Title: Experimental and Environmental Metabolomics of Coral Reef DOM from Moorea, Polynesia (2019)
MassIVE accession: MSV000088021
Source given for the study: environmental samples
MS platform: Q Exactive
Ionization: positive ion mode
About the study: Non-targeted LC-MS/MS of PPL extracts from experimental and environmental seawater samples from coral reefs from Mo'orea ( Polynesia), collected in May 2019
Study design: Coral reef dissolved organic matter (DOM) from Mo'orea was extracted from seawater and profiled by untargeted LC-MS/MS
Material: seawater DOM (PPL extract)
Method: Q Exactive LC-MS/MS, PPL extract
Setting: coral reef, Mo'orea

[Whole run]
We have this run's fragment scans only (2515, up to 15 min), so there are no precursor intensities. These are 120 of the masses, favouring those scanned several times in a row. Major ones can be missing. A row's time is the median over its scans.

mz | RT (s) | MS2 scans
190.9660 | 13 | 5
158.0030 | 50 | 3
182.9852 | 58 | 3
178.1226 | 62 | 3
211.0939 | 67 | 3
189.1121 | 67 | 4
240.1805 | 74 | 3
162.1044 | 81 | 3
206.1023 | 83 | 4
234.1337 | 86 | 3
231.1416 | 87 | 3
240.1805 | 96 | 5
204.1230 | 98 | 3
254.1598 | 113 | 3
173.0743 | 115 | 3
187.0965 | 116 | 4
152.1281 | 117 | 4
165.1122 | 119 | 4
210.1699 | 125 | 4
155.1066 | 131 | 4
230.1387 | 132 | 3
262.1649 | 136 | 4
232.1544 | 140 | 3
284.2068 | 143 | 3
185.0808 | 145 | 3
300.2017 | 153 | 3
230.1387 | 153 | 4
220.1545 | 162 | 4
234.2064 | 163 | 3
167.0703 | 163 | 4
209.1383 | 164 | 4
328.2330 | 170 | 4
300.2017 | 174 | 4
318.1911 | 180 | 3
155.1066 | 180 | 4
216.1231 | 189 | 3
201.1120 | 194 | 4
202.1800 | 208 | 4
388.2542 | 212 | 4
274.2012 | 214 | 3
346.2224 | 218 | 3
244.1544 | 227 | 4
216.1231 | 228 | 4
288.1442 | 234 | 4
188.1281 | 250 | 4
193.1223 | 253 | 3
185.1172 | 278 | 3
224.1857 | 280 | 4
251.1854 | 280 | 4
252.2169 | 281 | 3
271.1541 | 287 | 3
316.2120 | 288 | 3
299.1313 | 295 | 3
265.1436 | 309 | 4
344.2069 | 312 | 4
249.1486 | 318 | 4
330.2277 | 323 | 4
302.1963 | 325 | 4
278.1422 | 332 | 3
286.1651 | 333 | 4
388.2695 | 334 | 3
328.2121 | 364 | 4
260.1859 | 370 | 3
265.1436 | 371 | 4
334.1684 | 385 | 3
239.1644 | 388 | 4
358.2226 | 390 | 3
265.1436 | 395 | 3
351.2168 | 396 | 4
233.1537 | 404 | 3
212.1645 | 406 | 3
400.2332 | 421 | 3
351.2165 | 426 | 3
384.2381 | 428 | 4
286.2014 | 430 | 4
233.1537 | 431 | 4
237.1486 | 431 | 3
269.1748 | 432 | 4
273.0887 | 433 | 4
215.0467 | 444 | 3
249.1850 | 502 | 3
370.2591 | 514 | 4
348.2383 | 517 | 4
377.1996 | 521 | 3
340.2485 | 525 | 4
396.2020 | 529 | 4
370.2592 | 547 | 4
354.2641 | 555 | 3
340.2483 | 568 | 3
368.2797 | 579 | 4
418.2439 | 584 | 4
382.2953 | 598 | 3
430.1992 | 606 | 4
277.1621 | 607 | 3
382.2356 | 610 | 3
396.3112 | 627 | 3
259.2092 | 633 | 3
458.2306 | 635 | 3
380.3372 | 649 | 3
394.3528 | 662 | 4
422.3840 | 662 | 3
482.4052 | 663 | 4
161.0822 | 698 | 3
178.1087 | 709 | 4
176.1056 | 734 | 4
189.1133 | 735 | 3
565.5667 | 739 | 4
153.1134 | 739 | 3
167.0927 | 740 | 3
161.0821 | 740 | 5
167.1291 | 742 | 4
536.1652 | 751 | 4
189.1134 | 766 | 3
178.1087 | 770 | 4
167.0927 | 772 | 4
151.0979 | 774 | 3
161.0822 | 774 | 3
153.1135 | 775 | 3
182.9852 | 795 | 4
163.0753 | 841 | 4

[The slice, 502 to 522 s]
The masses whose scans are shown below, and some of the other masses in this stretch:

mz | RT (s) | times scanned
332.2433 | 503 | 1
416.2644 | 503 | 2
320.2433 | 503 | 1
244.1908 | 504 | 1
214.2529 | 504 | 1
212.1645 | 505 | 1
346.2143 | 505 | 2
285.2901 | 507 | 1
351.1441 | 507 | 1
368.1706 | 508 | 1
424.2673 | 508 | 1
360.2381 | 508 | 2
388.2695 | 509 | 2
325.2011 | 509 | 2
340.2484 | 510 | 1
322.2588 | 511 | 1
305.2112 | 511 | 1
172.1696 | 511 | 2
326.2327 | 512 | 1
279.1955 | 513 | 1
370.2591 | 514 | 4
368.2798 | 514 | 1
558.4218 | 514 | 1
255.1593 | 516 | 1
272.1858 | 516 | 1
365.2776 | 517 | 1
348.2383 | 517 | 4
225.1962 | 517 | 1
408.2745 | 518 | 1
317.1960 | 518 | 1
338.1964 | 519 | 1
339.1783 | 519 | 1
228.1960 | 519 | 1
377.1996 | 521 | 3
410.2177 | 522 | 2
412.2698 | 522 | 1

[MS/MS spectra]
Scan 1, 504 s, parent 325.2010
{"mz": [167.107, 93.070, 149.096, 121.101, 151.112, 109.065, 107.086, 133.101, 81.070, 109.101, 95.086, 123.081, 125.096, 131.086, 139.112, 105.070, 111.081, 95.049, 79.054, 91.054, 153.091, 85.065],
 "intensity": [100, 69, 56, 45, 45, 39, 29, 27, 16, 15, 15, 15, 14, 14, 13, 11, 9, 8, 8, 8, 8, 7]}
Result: The ion is C18H29O5+. Confidence 1.00.
Annotated peaks:
79.054 C6H7+
81.070 C6H9+
85.065 C5H9O+
91.054 C7H7+
93.070 C7H9+
95.049 C6H7O+
95.086 C7H11+
105.070 C8H9+
107.086 C8H11+
109.065 C7H9O+
109.101 C8H13+
111.081 C7H11O+
125.096 C8H13O+
131.086 C10H11+
139.112 C9H15O+
149.096 C10H13O+
151.112 C10H15O+
153.091 C9H13O2+
167.107 C10H15O2+

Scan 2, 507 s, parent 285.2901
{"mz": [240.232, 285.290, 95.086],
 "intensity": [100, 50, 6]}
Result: Likely N-[3-(Dimethylamino)propyl]dodecanamide, CCCCCCCCCCCC(=O)NCCCN(C)C or a close isomer (C17H36N2O, [M+H]+). Confidence 0.74.
Annotated peaks:
95.086 C7H11+
240.232 C15H30NO+ (C2H7N lost)
285.290 precursor

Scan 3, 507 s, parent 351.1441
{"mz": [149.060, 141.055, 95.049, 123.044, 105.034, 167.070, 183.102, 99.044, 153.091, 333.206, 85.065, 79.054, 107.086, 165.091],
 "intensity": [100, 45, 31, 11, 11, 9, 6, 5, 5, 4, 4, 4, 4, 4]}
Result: Likely formula C18H22O7 ([M+H]+, ion C18H23O7+). Confidence 0.84.
Annotated peaks:
79.054 C6H7+
85.065 C5H9O+
95.049 C6H7O+
99.044 C5H7O2+
105.034 C7H5O+
107.086 C8H11+
123.044 C7H7O2+
141.055 C7H9O3+
149.060 C9H9O2+
153.091 C9H13O2+
165.091 C10H13O2+
167.070 C9H11O3+
183.102 C10H15O3+

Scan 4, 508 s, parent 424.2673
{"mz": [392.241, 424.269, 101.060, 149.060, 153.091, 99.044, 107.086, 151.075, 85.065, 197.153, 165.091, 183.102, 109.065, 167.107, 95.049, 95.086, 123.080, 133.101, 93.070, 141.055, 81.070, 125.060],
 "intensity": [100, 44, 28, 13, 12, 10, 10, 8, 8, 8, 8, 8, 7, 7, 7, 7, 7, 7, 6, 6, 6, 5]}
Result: Best ion formula, uncertain: C21H39NNaO6+. Confidence 0.64.
Annotated peaks:
81.070 C6H9+
85.065 C5H9O+
93.070 C7H9+
95.049 C6H7O+
95.086 C7H11+
99.044 C5H7O2+
101.060 C5H9O2+
107.086 C8H11+
109.065 C7H9O+
125.060 C7H9O2+
141.055 C7H9O3+
149.060 C9H9O2+
151.075 C9H11O2+
153.091 C9H13O2+
165.091 C10H13O2+
167.107 C10H15O2+
183.102 C10H15O3+
197.153 C12H21O2+
392.241 C20H35NNaO5+ (CH4O lost)
424.269 precursor

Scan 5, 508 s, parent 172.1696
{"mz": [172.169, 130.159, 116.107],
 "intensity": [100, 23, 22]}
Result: Likely formula C10H21NO ([M+H]+, ion C10H22NO+). Confidence 0.99. Class: Carboxylic acids and derivatives.
Ranked candidates for C10H21NO [M+H]+:
N,N-Dibutylacetamide, CCCCN(CCCC)C(C)=O, p=0.39
other, p=0.61
Annotated peaks:
116.107 C6H14NO+ (C4H8 lost)
130.159 C8H20N+ (C2H2O lost)
172.169 precursor

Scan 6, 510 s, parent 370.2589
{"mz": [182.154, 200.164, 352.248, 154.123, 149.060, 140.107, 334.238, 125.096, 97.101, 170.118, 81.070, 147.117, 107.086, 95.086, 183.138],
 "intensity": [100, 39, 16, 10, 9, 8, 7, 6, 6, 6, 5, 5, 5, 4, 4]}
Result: Likely formula C20H35NO5 ([M+H]+, ion C20H36NO5+). Confidence 0.84.
Annotated peaks:
81.070 C6H9+
95.086 C7H11+
97.101 C7H13+
107.086 C8H11+
125.096 C8H13O+
140.107 C8H14NO+
147.117 C11H15+
149.060 C9H9O2+
154.123 C9H16NO+
170.118 C9H16NO2+
182.154 C11H20NO+
183.138 C11H19O2+
200.164 C11H22NO2+
334.238 C20H32NO3+ (2 H2O lost)
352.248 C20H34NO4+ (H2O lost)

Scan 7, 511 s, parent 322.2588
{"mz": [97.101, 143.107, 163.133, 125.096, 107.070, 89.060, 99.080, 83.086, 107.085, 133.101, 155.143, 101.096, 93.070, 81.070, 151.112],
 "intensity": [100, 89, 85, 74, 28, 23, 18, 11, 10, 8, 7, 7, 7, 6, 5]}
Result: Likely formula C16H32O5 ([M+NH4]+, ion C16H36NO5+). Confidence 1.00.
Annotated peaks:
81.070 C6H9+
83.086 C6H11+
89.060 C4H9O2+
93.070 C7H9+
97.101 C7H13+
99.080 C6H11O+
101.096 C6H13O+
107.070 C4H11O3+
107.085 C8H11+
125.096 C8H13O+
143.107 C8H15O2+
151.112 C10H15O+
155.143 C10H19O+
163.133 C8H19O3+

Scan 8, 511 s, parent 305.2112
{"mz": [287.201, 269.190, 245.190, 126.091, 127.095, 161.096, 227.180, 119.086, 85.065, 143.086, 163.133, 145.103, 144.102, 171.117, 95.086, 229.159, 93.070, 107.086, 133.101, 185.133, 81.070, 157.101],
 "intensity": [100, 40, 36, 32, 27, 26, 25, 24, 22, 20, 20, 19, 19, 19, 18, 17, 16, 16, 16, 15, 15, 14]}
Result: Likely formula C19H28O3 ([M+H]+, ion C19H29O3+). Confidence 0.76.
Annotated peaks:
81.070 C6H9+
85.065 C5H9O+
93.070 C7H9+
95.086 C7H11+
107.086 C8H11+
119.086 C9H11+
143.086 C11H11+
157.101 C12H13+
161.096 C11H13O+
163.133 C8H19O3+
171.117 C13H15+
185.133 C14H17+
227.180 C17H23+ (C2H6O3 lost)
229.159 C16H21O+ (C3H8O2 lost)
245.190 C17H25O+ (C2H4O2 lost)
269.190 C19H25O+ (2 H2O lost)
287.201 C19H27O2+ (H2O lost)

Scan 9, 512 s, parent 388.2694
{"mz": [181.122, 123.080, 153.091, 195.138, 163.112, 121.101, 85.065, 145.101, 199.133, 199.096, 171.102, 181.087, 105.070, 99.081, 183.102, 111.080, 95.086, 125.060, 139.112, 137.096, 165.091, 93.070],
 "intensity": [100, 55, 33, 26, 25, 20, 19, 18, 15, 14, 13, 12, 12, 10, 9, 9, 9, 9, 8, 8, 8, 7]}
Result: Likely formula C20H34O6 ([M+NH4]+, ion C20H38NO6+). Confidence 0.89.
Annotated peaks:
85.065 C5H9O+
93.070 C7H9+
95.086 C7H11+
99.081 C6H11O+
105.070 C8H9+
111.080 C7H11O+
125.060 C7H9O2+
137.096 C9H13O+
139.112 C9H15O+
145.101 C11H13+
153.091 C9H13O2+
163.112 C11H15O+
165.091 C10H13O2+
171.102 C9H15O3+
181.122 C11H17O2+
183.102 C10H15O3+
195.138 C12H19O2+
199.096 C10H15O4+
199.133 C11H19O3+

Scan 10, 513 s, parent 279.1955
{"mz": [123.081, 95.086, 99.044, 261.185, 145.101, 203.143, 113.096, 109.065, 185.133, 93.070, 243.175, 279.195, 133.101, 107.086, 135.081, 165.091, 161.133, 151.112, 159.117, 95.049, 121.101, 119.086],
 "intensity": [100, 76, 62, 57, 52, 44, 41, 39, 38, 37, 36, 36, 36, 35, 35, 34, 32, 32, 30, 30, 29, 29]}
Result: The ion is C17H27O3+. Confidence 1.00.
Annotated peaks:
93.070 C7H9+
95.049 C6H7O+
95.086 C7H11+
99.044 C5H7O2+
107.086 C8H11+
109.065 C7H9O+
113.096 C7H13O+
119.086 C9H11+
135.081 C9H11O+
145.101 C11H13+
151.112 C10H15O+
159.117 C12H15+
161.133 C12H17+
165.091 C10H13O2+
185.133 C14H17+
203.143 C14H19O+ (C3H8O2 lost)
243.175 C17H23O+ (2 H2O lost)
261.185 C17H25O2+ (H2O lost)
279.195 precursor

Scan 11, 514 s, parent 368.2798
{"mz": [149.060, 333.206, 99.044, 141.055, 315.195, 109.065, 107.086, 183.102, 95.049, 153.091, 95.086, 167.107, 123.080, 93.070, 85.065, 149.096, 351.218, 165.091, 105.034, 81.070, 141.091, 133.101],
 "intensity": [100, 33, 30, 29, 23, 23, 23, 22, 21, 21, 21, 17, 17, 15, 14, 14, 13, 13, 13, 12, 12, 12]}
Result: Likely formula C21H34O4 ([M+NH4]+, ion C21H38NO4+). Confidence 0.77.
Annotated peaks:
81.070 C6H9+
85.065 C5H9O+
93.070 C7H9+
95.049 C6H7O+
95.086 C7H11+
99.044 C5H7O2+
105.034 C7H5O+
107.086 C8H11+
109.065 C7H9O+
141.055 C7H9O3+
141.091 C8H13O2+
149.060 C9H9O2+
149.096 C10H13O+
153.091 C9H13O2+
165.091 C10H13O2+
167.107 C10H15O2+
183.102 C10H15O3+

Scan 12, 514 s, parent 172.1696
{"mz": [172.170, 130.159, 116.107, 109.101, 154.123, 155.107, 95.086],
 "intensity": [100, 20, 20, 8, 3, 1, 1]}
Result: Likely formula C10H21NO ([M+H]+, ion C10H22NO+). Confidence 0.97.
Ranked candidates for C10H21NO [M+H]+:
N,N-Dibutylacetamide, CCCCN(CCCC)C(C)=O, p=0.14
other, p=0.86
Annotated peaks:
95.086 C7H11+
109.101 C8H13+
116.107 C6H14NO+ (C4H8 lost)
130.159 C8H20N+ (C2H2O lost)
172.170 precursor

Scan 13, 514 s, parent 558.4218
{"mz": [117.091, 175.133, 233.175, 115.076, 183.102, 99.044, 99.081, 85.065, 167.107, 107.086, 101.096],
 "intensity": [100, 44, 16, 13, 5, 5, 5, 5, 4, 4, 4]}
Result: Likely PPG (9), CC(O)COC(C)COC(C)COC(C)COC(C)COC(C)COC(C)COC(C)COC(C)CO (C27H56O10, [M+NH4]+). Confidence 0.81.
Ranked candidates for C27H56O10 [M+NH4]+:
PPG (9), CC(O)COC(C)COC(C)COC(C)COC(C)COC(C)COC(C)COC(C)COC(C)CO, p=0.81
other, p=0.19
Annotated peaks:
85.065 C5H9O+
99.044 C5H7O2+
99.081 C6H11O+
101.096 C6H13O+
107.086 C8H11+
115.076 C6H11O2+
117.091 C6H13O2+
167.107 C10H15O2+
175.133 C9H19O3+
183.102 C10H15O3+
233.175 C12H25O4+

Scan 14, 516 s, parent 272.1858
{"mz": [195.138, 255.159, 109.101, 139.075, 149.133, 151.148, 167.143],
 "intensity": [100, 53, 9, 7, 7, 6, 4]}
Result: The ion is C14H26NO4+. Confidence 1.00.
Annotated peaks:
109.101 C8H13+
139.075 C8H11O2+
149.133 C11H17+
151.148 C11H19+
167.143 C11H19O+
195.138 C12H19O2+ (C2H7NO2 lost)
255.159 C14H23O4+ (NH3 lost)

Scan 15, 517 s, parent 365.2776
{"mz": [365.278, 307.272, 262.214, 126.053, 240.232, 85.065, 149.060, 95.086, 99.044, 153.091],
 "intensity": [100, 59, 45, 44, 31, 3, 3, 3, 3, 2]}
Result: Likely Lauramidopropyl betaine, CCCCCCCCCCCC(=O)NCCC[N+](C)(C)CC(=O)[O-] or a close isomer (C19H38N2O3, [M+Na]+). Confidence 0.82.
Annotated peaks:
85.065 C5H9O+
95.086 C7H11+
99.044 C5H7O2+
126.053 C4H9NNaO2+
149.060 C9H9O2+
153.091 C9H13O2+
240.232 C15H30NO+
262.214 C15H29NNaO+
307.272 C17H36N2NaO+ (C2H2O2 lost)
365.278 precursor

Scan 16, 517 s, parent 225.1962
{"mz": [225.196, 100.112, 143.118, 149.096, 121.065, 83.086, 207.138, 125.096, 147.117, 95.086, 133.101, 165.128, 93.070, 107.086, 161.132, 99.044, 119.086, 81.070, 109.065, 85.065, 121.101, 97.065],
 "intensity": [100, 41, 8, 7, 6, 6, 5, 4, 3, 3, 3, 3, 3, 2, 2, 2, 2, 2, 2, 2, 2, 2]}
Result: Tentatively Dicyclohexylurea, O=C(NC1CCCCC1)NC1CCCCC1 (C13H24N2O, [M+H]+). Confidence 0.69.
Ranked candidates for C13H24N2O [M+H]+:
Dicyclohexylurea, O=C(NC1CCCCC1)NC1CCCCC1, p=0.69
other, p=0.31
Annotated peaks:
81.070 C6H9+
83.086 C6H11+
85.065 C5H9O+
93.070 C7H9+
95.086 C7H11+
97.065 C6H9O+
100.112 C6H14N+
107.086 C8H11+
109.065 C7H9O+
119.086 C9H11+
121.065 C8H9O+
125.096 C8H13O+
143.118 C7H15N2O+ (C6H10 lost)
147.117 C11H15+
161.132 C12H17+
165.128 C11H17O+ (C2H8N2 lost)
225.196 precursor

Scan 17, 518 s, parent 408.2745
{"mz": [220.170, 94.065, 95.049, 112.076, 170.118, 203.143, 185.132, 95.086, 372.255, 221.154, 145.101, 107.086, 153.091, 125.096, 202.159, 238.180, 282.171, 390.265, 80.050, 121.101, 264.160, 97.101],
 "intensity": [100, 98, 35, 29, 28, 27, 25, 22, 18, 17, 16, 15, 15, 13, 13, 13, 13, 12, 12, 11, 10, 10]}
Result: Best ion formula, uncertain: C23H38NO5+. Confidence 0.84.
Annotated peaks:
80.050 C5H6N+
94.065 C6H8N+
95.049 C6H7O+
95.086 C7H11+
97.101 C7H13+
107.086 C8H11+
112.076 C6H10NO+
125.096 C8H13O+
145.101 C11H13+
153.091 C9H13O2+
170.118 C9H16NO2+
185.132 C14H17+
202.159 C14H20N+
203.143 C14H19O+
220.170 C14H22NO+
221.154 C14H21O2+
238.180 C14H24NO2+
264.160 C15H22NO3+
282.171 C15H24NO4+
372.255 C23H34NO3+ (2 H2O lost)

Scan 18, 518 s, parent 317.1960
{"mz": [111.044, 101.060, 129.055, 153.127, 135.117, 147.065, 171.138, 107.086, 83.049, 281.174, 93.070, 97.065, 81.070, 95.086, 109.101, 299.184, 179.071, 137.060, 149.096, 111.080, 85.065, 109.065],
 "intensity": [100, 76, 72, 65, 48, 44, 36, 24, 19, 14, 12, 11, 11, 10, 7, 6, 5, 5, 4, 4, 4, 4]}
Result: Likely formula C16H28O6 ([M+H]+, ion C16H29O6+). Confidence 0.96.
Annotated peaks:
81.070 C6H9+
83.049 C5H7O+
85.065 C5H9O+
93.070 C7H9+
95.086 C7H11+
97.065 C6H9O+
101.060 C5H9O2+
107.086 C8H11+
109.065 C7H9O+
109.101 C8H13+
111.044 C6H7O2+
111.080 C7H11O+
129.055 C6H9O3+
135.117 C10H15+
137.060 C8H9O2+
147.065 C6H11O4+
149.096 C10H13O+
153.127 C10H17O+
171.138 C10H19O2+
281.174 C16H25O4+ (2 H2O lost)

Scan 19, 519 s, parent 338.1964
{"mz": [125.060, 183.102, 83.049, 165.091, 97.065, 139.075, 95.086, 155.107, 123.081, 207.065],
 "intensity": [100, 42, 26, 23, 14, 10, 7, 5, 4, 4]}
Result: The ion is C18H28NO5+. Confidence 1.00.
Annotated peaks:
83.049 C5H7O+
95.086 C7H11+
97.065 C6H9O+
125.060 C7H9O2+
139.075 C8H11O2+
155.107 C9H15O2+
165.091 C10H13O2+
183.102 C10H15O3+
207.065 C11H11O4+

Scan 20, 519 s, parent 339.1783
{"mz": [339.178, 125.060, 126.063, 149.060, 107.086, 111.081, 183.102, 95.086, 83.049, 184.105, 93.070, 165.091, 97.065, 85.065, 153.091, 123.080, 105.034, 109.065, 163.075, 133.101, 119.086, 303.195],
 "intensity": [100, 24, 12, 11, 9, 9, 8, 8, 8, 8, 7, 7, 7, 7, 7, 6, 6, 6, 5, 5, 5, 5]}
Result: Comes out with scan 18, and the two masses fit one molecule, C16H28O6, as [M+H]+ there and [M+Na]+ here. That would make the ion C16H28NaO6+.
Annotated peaks:
83.049 C5H7O+
85.065 C5H9O+
93.070 C7H9+
95.086 C7H11+
97.065 C6H9O+
105.034 C7H5O+
107.086 C8H11+
109.065 C7H9O+
111.081 C7H11O+
119.086 C9H11+
125.060 C7H9O2+
149.060 C9H9O2+
153.091 C9H13O2+
163.075 C10H11O2+
165.091 C10H13O2+
183.102 C10H15O3+
339.178 precursor

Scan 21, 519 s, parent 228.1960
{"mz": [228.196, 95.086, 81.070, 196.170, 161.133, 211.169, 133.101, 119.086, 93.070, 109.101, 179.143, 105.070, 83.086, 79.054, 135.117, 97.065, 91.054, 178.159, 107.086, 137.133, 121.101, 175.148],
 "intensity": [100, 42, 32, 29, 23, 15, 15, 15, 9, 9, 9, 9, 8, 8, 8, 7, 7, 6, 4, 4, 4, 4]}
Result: Likely formula C13H25NO2 ([M+H]+, ion C13H26NO2+). Confidence 0.89.
Annotated peaks:
79.054 C6H7+
81.070 C6H9+
83.086 C6H11+
91.054 C7H7+
93.070 C7H9+
95.086 C7H11+
97.065 C6H9O+
105.070 C8H9+
107.086 C8H11+
109.101 C8H13+
119.086 C9H11+
135.117 C10H15+
137.133 C10H17+ (C3H9NO2 lost)
161.133 C12H17+
175.148 C13H19+ (2 H2O + NH3 lost)
178.159 C12H20N+
179.143 C12H19O+
196.170 C12H22NO+ (CH4O lost)
211.169 C13H23O2+ (NH3 lost)
228.196 precursor

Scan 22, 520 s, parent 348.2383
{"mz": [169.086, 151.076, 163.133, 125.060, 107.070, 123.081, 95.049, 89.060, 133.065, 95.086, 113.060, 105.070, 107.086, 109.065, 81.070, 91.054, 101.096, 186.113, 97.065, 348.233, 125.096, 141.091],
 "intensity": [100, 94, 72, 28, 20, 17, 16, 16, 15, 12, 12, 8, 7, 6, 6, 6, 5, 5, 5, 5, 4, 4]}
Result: The ion is C17H34NO6+. Confidence 0.99.
Annotated peaks:
81.070 C6H9+
89.060 C4H9O2+
91.054 C7H7+
95.049 C6H7O+
95.086 C7H11+
97.065 C6H9O+
101.096 C6H13O+
105.070 C8H9+
107.070 C4H11O3+
107.086 C8H11+
109.065 C7H9O+
113.060 C6H9O2+
125.060 C7H9O2+
125.096 C8H13O+
133.065 C9H9O+
141.091 C8H13O2+
151.076 C9H11O2+
163.133 C8H19O3+
169.086 C9H13O3+
186.113 C9H16NO3+

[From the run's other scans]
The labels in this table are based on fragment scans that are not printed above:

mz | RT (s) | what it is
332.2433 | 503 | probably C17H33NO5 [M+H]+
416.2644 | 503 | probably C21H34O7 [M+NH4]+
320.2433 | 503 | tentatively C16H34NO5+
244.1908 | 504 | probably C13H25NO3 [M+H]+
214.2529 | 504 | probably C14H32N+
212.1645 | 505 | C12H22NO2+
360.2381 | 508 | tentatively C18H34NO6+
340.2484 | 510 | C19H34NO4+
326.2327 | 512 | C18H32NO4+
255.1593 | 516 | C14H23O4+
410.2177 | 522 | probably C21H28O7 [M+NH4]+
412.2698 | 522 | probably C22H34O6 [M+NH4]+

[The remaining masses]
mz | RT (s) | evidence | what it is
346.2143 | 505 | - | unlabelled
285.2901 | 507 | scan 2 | likely N-[3-(Dimethylamino)propyl]dodecanamide or an isomer, C17H36N2O [M+H]+, usually a lab contaminant
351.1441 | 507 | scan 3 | probably C18H22O7 [M+H]+
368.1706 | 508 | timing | probably [M+NH4]+ of the molecule that gives 351.1441 (C18H22O7)
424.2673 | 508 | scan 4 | tentatively C21H39NNaO6+
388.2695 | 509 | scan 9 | probably C20H34O6 [M+NH4]+
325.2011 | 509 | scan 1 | C18H29O5+
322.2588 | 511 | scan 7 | probably C16H32O5 [M+NH4]+
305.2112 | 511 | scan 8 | probably C19H28O3 [M+H]+
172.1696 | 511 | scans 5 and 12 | probably C10H21NO [M+H]+
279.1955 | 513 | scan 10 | C17H27O3+
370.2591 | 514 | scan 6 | probably C20H35NO5 [M+H]+
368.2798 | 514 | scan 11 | probably C21H34O4 [M+NH4]+
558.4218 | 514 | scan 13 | likely PPG (9), C27H56O10 [M+NH4]+, usually a lab contaminant
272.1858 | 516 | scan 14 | C14H26NO4+
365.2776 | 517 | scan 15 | likely Lauramidopropyl betaine or an isomer, C19H38N2O3 [M+Na]+, usually a lab contaminant
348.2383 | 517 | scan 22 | C17H34NO6+
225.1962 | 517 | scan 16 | tentatively Dicyclohexylurea, C13H24N2O [M+H]+, usually a lab contaminant
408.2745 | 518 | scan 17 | tentatively C23H38NO5+
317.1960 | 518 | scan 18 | probably C16H28O6 [M+H]+
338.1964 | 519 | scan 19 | C18H28NO5+
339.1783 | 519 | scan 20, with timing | probably [M+Na]+ of the molecule that gives 317.1960 (C16H28O6)
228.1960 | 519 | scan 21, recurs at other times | probably C13H25NO2 [M+H]+ (perhaps background, or a peak's tail)
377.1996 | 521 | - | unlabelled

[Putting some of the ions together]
- At 507 s, 2 masses probably come from one molecule, C18H22O7: 351.1441 [M+H]+ and 368.1706 [M+NH4]+.
- At 518 s, 2 masses probably come from one molecule, C16H28O6: 317.1960 [M+H]+ and 339.1783 [M+Na]+.